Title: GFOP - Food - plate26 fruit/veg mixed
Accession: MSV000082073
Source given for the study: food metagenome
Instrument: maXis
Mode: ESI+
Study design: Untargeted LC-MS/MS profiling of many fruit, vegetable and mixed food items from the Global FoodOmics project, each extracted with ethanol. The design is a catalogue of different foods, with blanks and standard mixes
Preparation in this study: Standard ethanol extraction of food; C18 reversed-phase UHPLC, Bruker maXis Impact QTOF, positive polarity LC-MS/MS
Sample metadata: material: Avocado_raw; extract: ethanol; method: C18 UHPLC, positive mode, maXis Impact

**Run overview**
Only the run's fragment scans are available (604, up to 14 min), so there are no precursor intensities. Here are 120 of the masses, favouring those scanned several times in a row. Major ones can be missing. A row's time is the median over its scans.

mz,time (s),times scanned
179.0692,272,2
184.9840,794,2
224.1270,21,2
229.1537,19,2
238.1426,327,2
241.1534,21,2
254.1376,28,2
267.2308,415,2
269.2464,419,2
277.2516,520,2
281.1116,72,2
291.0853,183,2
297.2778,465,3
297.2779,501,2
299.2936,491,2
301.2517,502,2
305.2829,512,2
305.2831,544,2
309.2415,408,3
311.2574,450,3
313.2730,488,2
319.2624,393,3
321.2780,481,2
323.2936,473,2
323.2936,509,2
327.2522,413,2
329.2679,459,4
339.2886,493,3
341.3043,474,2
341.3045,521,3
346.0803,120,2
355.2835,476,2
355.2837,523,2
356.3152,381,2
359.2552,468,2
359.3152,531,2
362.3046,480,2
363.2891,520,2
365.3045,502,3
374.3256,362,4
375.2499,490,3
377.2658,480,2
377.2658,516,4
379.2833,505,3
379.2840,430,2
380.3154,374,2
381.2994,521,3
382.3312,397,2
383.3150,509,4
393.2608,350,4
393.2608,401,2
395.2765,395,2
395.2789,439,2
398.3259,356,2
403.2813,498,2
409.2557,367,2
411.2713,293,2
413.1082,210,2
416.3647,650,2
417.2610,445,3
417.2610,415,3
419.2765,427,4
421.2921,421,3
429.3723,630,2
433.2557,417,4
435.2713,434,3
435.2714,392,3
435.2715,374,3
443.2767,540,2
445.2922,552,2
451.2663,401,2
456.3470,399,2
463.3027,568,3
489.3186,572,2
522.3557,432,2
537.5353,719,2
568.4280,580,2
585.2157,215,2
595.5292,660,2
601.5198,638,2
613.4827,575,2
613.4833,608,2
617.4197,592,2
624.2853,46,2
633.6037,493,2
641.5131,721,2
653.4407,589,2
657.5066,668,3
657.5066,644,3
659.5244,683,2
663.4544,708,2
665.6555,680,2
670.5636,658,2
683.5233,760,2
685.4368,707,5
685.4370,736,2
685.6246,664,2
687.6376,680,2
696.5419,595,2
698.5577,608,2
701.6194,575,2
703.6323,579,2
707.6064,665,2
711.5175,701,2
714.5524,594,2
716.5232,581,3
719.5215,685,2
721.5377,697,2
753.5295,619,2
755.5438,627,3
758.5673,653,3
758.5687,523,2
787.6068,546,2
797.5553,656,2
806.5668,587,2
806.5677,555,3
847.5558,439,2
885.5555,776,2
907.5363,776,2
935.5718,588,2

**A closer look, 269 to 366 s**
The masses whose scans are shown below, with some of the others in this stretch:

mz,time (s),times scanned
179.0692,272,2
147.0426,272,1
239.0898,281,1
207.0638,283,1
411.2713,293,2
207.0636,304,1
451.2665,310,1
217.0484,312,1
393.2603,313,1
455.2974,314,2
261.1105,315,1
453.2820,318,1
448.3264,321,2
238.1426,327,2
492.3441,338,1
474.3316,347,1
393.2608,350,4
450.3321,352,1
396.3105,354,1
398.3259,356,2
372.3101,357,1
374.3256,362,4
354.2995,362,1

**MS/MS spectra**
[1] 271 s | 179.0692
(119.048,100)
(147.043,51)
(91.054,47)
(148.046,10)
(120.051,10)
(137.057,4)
Tentatively Methyl 4-hydroxycinnamate, COC(=O)C=Cc1ccc(O)cc1 (C10H10O3, [M+H]+).
Structure candidates for C10H10O3 [M+H]+, most likely first:
- Methyl 4-hydroxycinnamate, COC(=O)C=Cc1ccc(O)cc1 0.68
- none of these 0.32
Annotated peaks:
- 91.054 C7H7+ (loss of C3H4O3)
- 119.048 C8H7O+ (loss of C2H4O2)
- 147.043 C9H7O2+ (loss of CH4O)

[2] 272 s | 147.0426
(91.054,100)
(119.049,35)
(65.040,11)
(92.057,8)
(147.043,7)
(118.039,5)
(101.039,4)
Composition C9H7O2+; not identified further. May be an in-source fragment.
Annotated peaks:
- 91.054 C7H7+ (loss of C2O2)
- 119.049 C8H7O+ (loss of CO)
- 147.043 precursor

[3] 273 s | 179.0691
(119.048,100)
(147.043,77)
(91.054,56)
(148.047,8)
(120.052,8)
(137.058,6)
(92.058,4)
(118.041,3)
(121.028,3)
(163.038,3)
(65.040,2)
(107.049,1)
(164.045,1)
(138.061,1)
Tentatively Methyl 4-hydroxycinnamate, COC(=O)C=Cc1ccc(O)cc1 (C10H10O3, [M+H]+).
Structure candidates for C10H10O3 [M+H]+, most likely first:
- Methyl 4-hydroxycinnamate, COC(=O)C=Cc1ccc(O)cc1 0.68
- none of these 0.32
Annotated peaks:
- 91.054 C7H7+ (loss of C3H4O3)
- 119.048 C8H7O+ (loss of C2H4O2)
- 137.058 C8H9O2+ (loss of C2H2O)
- 147.043 C9H7O2+ (loss of CH4O)

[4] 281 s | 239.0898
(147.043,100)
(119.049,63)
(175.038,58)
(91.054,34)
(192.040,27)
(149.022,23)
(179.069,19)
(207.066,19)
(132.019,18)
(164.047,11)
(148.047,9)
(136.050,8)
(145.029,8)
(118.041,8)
Tentatively Methyl sinapate, COC(=O)C=Cc1cc(OC)c(O)c(OC)c1 (C12H14O5, [M+H]+). Likely class: Cinnamic acids and derivatives.
Structure candidates for C12H14O5 [M+H]+, most likely first:
- Methyl sinapate, COC(=O)C=Cc1cc(OC)c(O)c(OC)c1 0.57
- methyl 5-hydroxy-4-methoxy-2-(1-methoxyethenyl)benzoate, C=C(OC)c1cc(OC)c(O)cc1C(=O)OC 0.10
- none of these 0.33
Annotated peaks:
- 91.054 C7H7+
- 119.049 C8H7O+
- 147.043 C9H7O2+ (loss of C3H8O3)
- 149.022 C8H5O3+ (loss of C4H10O2)
- 164.047 C9H8O3+•
- 175.038 C10H7O3+
- 179.069 C10H11O3+ (loss of C2H4O2)
- 192.040 C10H8O4+•

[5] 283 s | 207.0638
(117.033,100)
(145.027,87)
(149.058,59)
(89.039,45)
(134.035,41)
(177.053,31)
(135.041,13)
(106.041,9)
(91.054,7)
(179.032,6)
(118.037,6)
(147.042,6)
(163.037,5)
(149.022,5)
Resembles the [M+H]+ spectrum of IsoFerulic acid (COc1ccc(C=CC(=O)O)cc1O, m/z 195.0652); the precursor differs by +C. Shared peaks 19, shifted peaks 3. Ion C11H11O4+, neutral C11H10O4.
Annotated peaks:
- 89.039 C7H5+
- 91.054 C7H7+
- 117.033 C8H5O+ (loss of C3H6O3)
- 134.035 C8H6O2+•
- 145.027 C9H5O2+ (loss of C2H6O2)
- 149.058 C9H9O2+ (loss of C2H2O2)
- 163.037 C9H7O3+ (loss of C2H4O)
- 177.053 C10H9O3+ (loss of CH2O)

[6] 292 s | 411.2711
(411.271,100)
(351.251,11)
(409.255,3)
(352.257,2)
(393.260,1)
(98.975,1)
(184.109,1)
Ion C21H40NaO6+, likely [M+Na]+ of C21H40O6; structure open.
Annotated peaks:
- 393.260 C21H38NaO5+ (loss of H2O)
- 411.271 precursor

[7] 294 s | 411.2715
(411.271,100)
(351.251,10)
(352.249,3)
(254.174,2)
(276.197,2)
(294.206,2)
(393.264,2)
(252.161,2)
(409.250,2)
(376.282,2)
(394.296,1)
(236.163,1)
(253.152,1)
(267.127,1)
Composition C21H40NaO6+; not identified further. A better scan would help confirm this.

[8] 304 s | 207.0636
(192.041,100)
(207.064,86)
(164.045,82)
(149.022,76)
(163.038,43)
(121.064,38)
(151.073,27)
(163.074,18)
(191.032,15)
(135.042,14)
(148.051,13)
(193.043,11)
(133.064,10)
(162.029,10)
Putatively Citropten (C11H10O4, [M+H]+): COc1cc(OC)c2ccc(=O)oc2c1. Belongs to Phenylpropanoids and polyketides / Coumarins and derivatives.
Annotated peaks:
- 121.064 C8H9O+ (loss of C3H2O3)
- 133.064 C9H9O+ (loss of C2H2O3)
- 148.051 C9H8O2+•
- 149.022 C8H5O3+ (loss of C3H6O)
- 163.038 C9H7O3+ (loss of C2H4O)
- 163.074 C10H11O2+ (loss of CO2)
- 164.045 C9H8O3+•
- 191.032 C10H7O4+ (loss of CH4)
- 192.041 C10H8O4+•
- 207.064 precursor

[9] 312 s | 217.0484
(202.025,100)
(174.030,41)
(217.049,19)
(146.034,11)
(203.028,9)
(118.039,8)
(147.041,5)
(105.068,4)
Likely Bergapten, COc1c2ccoc2cc2oc(=O)ccc12 or a close isomer (C12H8O4, [M+H]+). Likely class: Coumarins and derivatives.
Structure candidates for C12H8O4 [M+H]+, most likely first:
- Bergapten, COc1c2ccoc2cc2oc(=O)ccc12 0.29
- methoxsalen, COc1c2occc2cc2ccc(=O)oc12 0.06
- 4-methoxyfuro[2,3-f]chromen-7-one, COc1cc2oc(=O)ccc2c2occc12 0.06
- none of these 0.59
Annotated peaks:
- 146.034 C9H6O2+•
- 174.030 C10H6O3+•
- 202.025 C11H6O4+•
- 217.049 precursor

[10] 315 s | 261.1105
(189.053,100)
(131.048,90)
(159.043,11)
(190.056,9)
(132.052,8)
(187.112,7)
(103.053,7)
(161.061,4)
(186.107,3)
Ion C15H17O4+, likely [M+H]+ of C15H16O4; structure open.
Structure candidates, most likely first:
- Meranzin, COc1ccc2ccc(=O)oc2c1CC(O)C(C)(C)O as [M+H-H2O]+ 0.13
- Isomeranzin, COc1ccc2ccc(=O)oc2c1CC(=O)C(C)C as [M+H]+ 0.09
- Meranzin, COc1ccc2ccc(=O)oc2c1CC1OC1(C)C as [M+H]+ 0.08
- none of these 0.70
Annotated peaks:
- 103.053 C8H7+
- 131.048 C9H7O+
- 159.043 C10H7O2+
- 189.053 C11H9O3+ (loss of C4H8O)

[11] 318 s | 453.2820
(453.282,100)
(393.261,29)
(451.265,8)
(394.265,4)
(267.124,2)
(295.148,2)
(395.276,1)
Ion C23H42NaO7+, likely [M+Na]+ of C23H42O7; structure open.
Annotated peaks:
- 295.148 C14H24NaO5+
- 453.282 precursor

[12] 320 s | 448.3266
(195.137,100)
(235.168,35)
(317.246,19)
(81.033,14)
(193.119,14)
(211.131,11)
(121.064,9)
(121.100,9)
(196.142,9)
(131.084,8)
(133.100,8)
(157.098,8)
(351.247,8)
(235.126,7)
Comes out with scan 11, and together they fit one molecule, C23H42O7, as [M+Na]+ there and [M+NH4]+ here. The ion is then C23H46NO7+.
Annotated peaks:
- 81.033 C5H5O+
- 121.064 C8H9O+
- 121.100 C9H13+
- 131.084 C10H11+
- 133.100 C10H13+
- 195.137 C12H19O2+
- 211.131 C12H19O3+
- 235.168 C15H23O2+
- 317.246 C21H33O2+

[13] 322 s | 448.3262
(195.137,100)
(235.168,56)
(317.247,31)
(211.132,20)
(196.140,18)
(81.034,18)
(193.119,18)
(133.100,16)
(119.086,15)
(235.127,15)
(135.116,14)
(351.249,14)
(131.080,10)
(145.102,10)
Comes out with scan 11, and the two masses fit one molecule, C23H42O7, as [M+Na]+ there and [M+NH4]+ here. That would make the ion C23H46NO7+.
Annotated peaks:
- 119.086 C9H11+
- 133.100 C10H13+
- 135.116 C10H15+
- 195.137 C12H19O2+
- 211.132 C12H19O3+
- 235.168 C15H23O2+
- 317.247 C21H33O2+
- 351.249 C21H35O4+

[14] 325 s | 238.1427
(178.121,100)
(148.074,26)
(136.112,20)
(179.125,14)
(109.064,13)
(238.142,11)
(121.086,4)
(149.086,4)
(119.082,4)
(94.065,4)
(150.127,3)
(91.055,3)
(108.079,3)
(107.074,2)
Ion C13H20NO3+, likely [M+H]+ of C13H19NO3; structure open.
Annotated peaks:
- 109.064 C7H9O+
- 136.112 C9H14N+
- 148.074 C9H10NO+ (loss of C4H10O2)
- 178.121 C11H16NO+ (loss of C2H4O2)
- 238.142 precursor

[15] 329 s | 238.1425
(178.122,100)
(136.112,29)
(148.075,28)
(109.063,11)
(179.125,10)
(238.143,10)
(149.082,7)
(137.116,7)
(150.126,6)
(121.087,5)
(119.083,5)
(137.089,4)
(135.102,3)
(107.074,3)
Ion C13H20NO3+, likely [M+H]+ of C13H19NO3; structure open.
Annotated peaks:
- 136.112 C9H14N+
- 148.075 C9H10NO+ (loss of C4H10O2)
- 150.126 C10H16N+ (loss of C3H4O3)
- 178.122 C11H16NO+ (loss of C2H4O2)
- 238.143 precursor

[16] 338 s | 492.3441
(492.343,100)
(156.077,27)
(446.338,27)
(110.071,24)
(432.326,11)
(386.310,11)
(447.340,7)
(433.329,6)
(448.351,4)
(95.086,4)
Composition C27H46N3O5+; not identified further. Likely class: Carboxylic acids and derivatives.
Annotated peaks:
- 110.071 C5H8N3+
- 156.077 C6H10N3O2+
- 446.338 C26H44N3O3+ (loss of CH2O2)
- 448.351 C26H46N3O3+ (loss of CO2)
- 492.343 precursor

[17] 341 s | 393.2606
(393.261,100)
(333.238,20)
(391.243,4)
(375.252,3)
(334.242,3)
Ion C21H38NaO5+, likely [M+Na]+ of C21H38O5; structure open. Likely class: Fatty Acyls.
Structure candidates for C21H38O5 [M+Na]+, most likely first:
- [(2R,4R)-2-acetyloxy-1-hydroxyheptadec-16-en-4-yl] acetate, C=CCCCCCCCCCCCC(CC(CO)OC(C)=O)OC(C)=O 0.09
- 1,4r-diacetoxy-2r-hydroxy-n-heptadeca-16-ene, C=CCCCCCCCCCCCC(CC(O)COC(C)=O)OC(C)=O 0.04
- 8-acetyl-13-acetyloxyheptadecanoic acid, CCCCC(CCCCC(CCCCCCC(=O)O)C(C)=O)OC(C)=O 0.03
- none of these 0.84
Annotated peaks:
- 333.238 C19H34NaO3+ (loss of C2H4O2)
- 393.261 precursor

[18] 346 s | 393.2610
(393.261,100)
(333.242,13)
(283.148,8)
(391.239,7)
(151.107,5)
Ion C21H38NaO5+, likely [M+Na]+ of C21H38O5; structure open. A better scan would help confirm this.
Structure candidates for C21H38O5 [M+Na]+, most likely first:
- [(2R,4R)-2-acetyloxy-1-hydroxyheptadec-16-en-4-yl] acetate, C=CCCCCCCCCCCCC(CC(CO)OC(C)=O)OC(C)=O 0.07
- 1,4r-diacetoxy-2r-hydroxy-n-heptadeca-16-ene, C=CCCCCCCCCCCCC(CC(O)COC(C)=O)OC(C)=O 0.03
- none of these 0.90
Annotated peaks:
- 283.148 C13H24NaO5+
- 333.242 C21H33O3+
- 393.261 precursor

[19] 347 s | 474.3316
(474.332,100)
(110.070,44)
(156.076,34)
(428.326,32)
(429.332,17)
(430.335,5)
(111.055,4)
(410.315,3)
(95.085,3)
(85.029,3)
Ion C27H44N3O4+, likely [M+H]+ of C27H43N3O4; structure open. Likely class: Carboxylic acids and derivatives.
Structure candidates for C27H43N3O4 [M+H]+, most likely first:
- CCCCCc1cc(C)c(CCCCCCCCCCC(=O)NC(Cc2cnc[nH]2)C(=O)O)o1 (in silico) 0.09
- CCCCCc1oc(CCCCCCCCCC(=O)NC(Cc2cnc[nH]2)C(=O)O)c(C)c1C (in silico) 0.03
- none of these 0.88
Annotated peaks:
- 85.029 C4H5O2+
- 95.085 C7H11+
- 110.070 C5H8N3+
- 111.055 C5H7N2O+
- 156.076 C6H10N3O2+
- 410.315 C26H40N3O+ (loss of CH2O2 + H2O)
- 428.326 C26H42N3O2+ (loss of CH2O2)
- 429.332 C26H43N3O2+•
- 474.332 precursor

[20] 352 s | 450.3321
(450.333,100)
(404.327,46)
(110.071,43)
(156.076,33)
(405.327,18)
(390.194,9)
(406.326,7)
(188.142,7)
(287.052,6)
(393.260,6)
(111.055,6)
[M+H]+ of C25H43N3O4; a weak lead is CCCCCCCCCCCCCCCC(=O)CCC(=O)NC(Cc1cnc[nH]1)C(=O)O or something close to it. Likely class: Carboxylic acids and derivatives.
Annotated peaks:
- 110.071 C5H8N3+
- 111.055 C5H7N2O+
- 156.076 C6H10N3O2+
- 188.142 C13H18N+
- 393.260 C21H35N3O4+•
- 404.327 C24H42N3O2+ (loss of CH2O2)
- 450.333 precursor

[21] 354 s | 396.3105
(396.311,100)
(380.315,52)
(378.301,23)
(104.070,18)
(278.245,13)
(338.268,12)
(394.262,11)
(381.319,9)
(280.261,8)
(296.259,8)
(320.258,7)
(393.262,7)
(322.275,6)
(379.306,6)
Formula only (level 4): ion C23H42NO4+; adduct uncertain.
Annotated peaks:
- 104.070 C4H10NO2+
- 278.245 C18H32NO+
- 280.261 C18H34NO+
- 320.258 C20H34NO2+ (loss of C3H8O2)
- 338.268 C20H36NO3+ (loss of C3H6O)
- 378.301 C23H40NO3+ (loss of H2O)
- 396.311 precursor

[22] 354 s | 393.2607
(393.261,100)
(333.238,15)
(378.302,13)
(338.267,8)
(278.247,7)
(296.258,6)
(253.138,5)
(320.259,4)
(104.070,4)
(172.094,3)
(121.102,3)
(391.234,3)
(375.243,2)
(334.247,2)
Mass differences fit C2H4O2 to 333.238. Small ions: 104.070 C4H10NO2+.

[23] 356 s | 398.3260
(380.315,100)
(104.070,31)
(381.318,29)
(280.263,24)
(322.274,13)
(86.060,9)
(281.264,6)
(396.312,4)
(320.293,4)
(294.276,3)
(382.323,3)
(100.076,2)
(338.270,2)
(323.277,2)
Best ion formula, uncertain: C23H44NO4+.
Annotated peaks:
- 86.060 C4H8NO+
- 104.070 C4H10NO2+
- 280.263 C18H34NO+
- 320.293 C21H38NO+ (loss of C2H6O3)
- 322.274 C20H36NO2+ (loss of C3H8O2)
- 380.315 C23H42NO3+ (loss of H2O)

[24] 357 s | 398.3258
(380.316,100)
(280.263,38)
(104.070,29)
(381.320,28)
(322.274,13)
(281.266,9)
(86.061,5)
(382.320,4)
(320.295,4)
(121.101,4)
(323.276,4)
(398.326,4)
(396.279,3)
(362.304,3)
Best ion formula, uncertain: C23H44NO4+.
Annotated peaks:
- 86.061 C4H8NO+
- 104.070 C4H10NO2+
- 280.263 C18H34NO+
- 322.274 C20H36NO2+ (loss of C3H8O2)
- 380.316 C23H42NO3+ (loss of H2O)
- 398.326 precursor

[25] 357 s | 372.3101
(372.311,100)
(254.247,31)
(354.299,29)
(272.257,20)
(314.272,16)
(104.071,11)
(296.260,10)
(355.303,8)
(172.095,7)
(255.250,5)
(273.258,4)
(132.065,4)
Composition C21H42NO4+; not identified further.
Annotated peaks:
- 104.071 C4H10NO2+
- 132.065 C5H10NO3+
- 172.095 C8H14NO3+
- 254.247 C16H32NO+
- 272.257 C16H34NO2+
- 354.299 C21H40NO3+ (loss of H2O)
- 372.311 precursor

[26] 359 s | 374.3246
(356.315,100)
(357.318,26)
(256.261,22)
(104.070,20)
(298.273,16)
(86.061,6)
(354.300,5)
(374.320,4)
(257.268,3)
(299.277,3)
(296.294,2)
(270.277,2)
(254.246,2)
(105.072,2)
Ion C21H44NO4+, likely [M+H]+ of C21H43NO4; structure open.
Structure candidates for C21H43NO4 [M+H]+, most likely first:
- CCCCCCCCCCCCCCCCC(=O)NC(CO)(CO)CO 0.24
- N-[(2S,3S,4R)-1,3,4-trihydroxypentan-2-yl]hexadecanamide, CCCCCCCCCCCCCCCC(=O)NC(CO)C(O)C(C)O 0.03
- none of these 0.73
Annotated peaks:
- 86.061 C4H8NO+
- 104.070 C4H10NO2+
- 256.261 C16H34NO+
- 298.273 C18H36NO2+ (loss of C3H8O2)
- 356.315 C21H42NO3+ (loss of H2O)
- 374.320 precursor

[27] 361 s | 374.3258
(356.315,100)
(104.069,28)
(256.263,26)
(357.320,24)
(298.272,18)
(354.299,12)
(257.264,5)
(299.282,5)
Ion C21H44NO4+, likely [M+H]+ of C21H43NO4; structure open.
Structure candidates for C21H43NO4 [M+H]+, most likely first:
- CCCCCCCCCCCCCCCCC(=O)NC(CO)(CO)CO 0.24
- N-[(2S,3S,4R)-1,3,4-trihydroxypentan-2-yl]hexadecanamide, CCCCCCCCCCCCCCCC(=O)NC(CO)C(O)C(C)O 0.03
- none of these 0.73
Annotated peaks:
- 104.069 C4H10NO2+
- 256.263 C16H34NO+
- 298.272 C18H36NO2+ (loss of C3H8O2)
- 356.315 C21H42NO3+ (loss of H2O)

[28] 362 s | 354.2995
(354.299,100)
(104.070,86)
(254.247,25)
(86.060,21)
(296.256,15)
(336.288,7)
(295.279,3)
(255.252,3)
Ion C21H40NO3+, likely [M+H]+ of C21H39NO3; structure open.
Annotated peaks:
- 86.060 C4H8NO+
- 104.070 C4H10NO2+
- 254.247 C16H32NO+
- 296.256 C18H34NO2+ (loss of C3H6O)
- 336.288 C21H38NO2+ (loss of H2O)
- 354.299 precursor

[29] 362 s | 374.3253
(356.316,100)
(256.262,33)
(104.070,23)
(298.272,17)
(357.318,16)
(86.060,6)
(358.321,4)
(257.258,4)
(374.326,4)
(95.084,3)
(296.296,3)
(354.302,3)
Ion C21H44NO4+, likely [M+H]+ of C21H43NO4; structure open.
Structure candidates for C21H43NO4 [M+H]+, most likely first:
- CCCCCCCCCCCCCCCCC(=O)NC(CO)(CO)CO 0.24
- N-[(2S,3S,4R)-1,3,4-trihydroxypentan-2-yl]hexadecanamide, CCCCCCCCCCCCCCCC(=O)NC(CO)C(O)C(C)O 0.03
- none of these 0.73
Annotated peaks:
- 86.060 C4H8NO+
- 104.070 C4H10NO2+
- 256.262 C16H34NO+
- 298.272 C18H36NO2+ (loss of C3H8O2)
- 356.316 C21H42NO3+ (loss of H2O)
- 374.326 precursor

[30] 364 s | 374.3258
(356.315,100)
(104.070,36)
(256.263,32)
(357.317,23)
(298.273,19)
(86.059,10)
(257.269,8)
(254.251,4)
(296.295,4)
Ion C21H44NO4+, likely [M+H]+ of C21H43NO4; structure open.
Structure candidates for C21H43NO4 [M+H]+, most likely first:
- CCCCCCCCCCCCCCCCC(=O)NC(CO)(CO)CO 0.24
- N-[(2S,3S,4R)-1,3,4-trihydroxypentan-2-yl]hexadecanamide, CCCCCCCCCCCCCCCC(=O)NC(CO)C(O)C(C)O 0.03
- none of these 0.73
Annotated peaks:
- 86.059 C4H8NO+
- 104.070 C4H10NO2+
- 256.263 C16H34NO+
- 298.273 C18H36NO2+ (loss of C3H8O2)
- 356.315 C21H42NO3+ (loss of H2O)

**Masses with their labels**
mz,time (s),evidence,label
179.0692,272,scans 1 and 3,"tentatively Methyl 4-hydroxycinnamate, C10H10O3 [M+H]+"
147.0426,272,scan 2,C9H7O2+
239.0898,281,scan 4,"tentatively Methyl sinapate, C12H14O5 [M+H]+"
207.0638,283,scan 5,probably C11H10O4 [M+H]+
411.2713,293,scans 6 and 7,probably C21H40O6 [M+Na]+
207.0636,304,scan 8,"putatively Citropten, C11H10O4 [M+H]+"
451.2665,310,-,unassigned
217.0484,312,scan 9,"likely Bergapten or an isomer, C12H8O4 [M+H]+"
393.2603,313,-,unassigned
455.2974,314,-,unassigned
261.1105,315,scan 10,probably C15H16O4 [M+H]+
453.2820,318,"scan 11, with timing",probably [M+Na]+ of the molecule that gives 448.3264 (C23H42O7)
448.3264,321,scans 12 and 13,probably C23H42O7 [M+NH4]+
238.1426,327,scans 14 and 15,probably C13H19NO3 [M+H]+
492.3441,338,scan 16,C27H46N3O5+
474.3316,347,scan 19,probably C27H43N3O4 [M+H]+
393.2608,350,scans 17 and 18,probably C21H38O5 [M+Na]+
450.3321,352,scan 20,"tentatively CCCCCCCCCCCCCCCC(=O)CCC(=O)NC(Cc1cnc[nH]1)C(=O)O or an isomer, C25H43N3O4 [M+H]+"
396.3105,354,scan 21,C23H42NO4+
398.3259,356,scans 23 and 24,tentatively C23H44NO4+
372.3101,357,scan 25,C21H42NO4+
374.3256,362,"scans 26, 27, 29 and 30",probably C21H43NO4 [M+H]+
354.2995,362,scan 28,probably C21H39NO3 [M+H]+

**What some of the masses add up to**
- At 321 s, 2 masses probably come from one molecule, C23H42O7: 448.3264 [M+NH4]+ and 453.2820 [M+Na]+.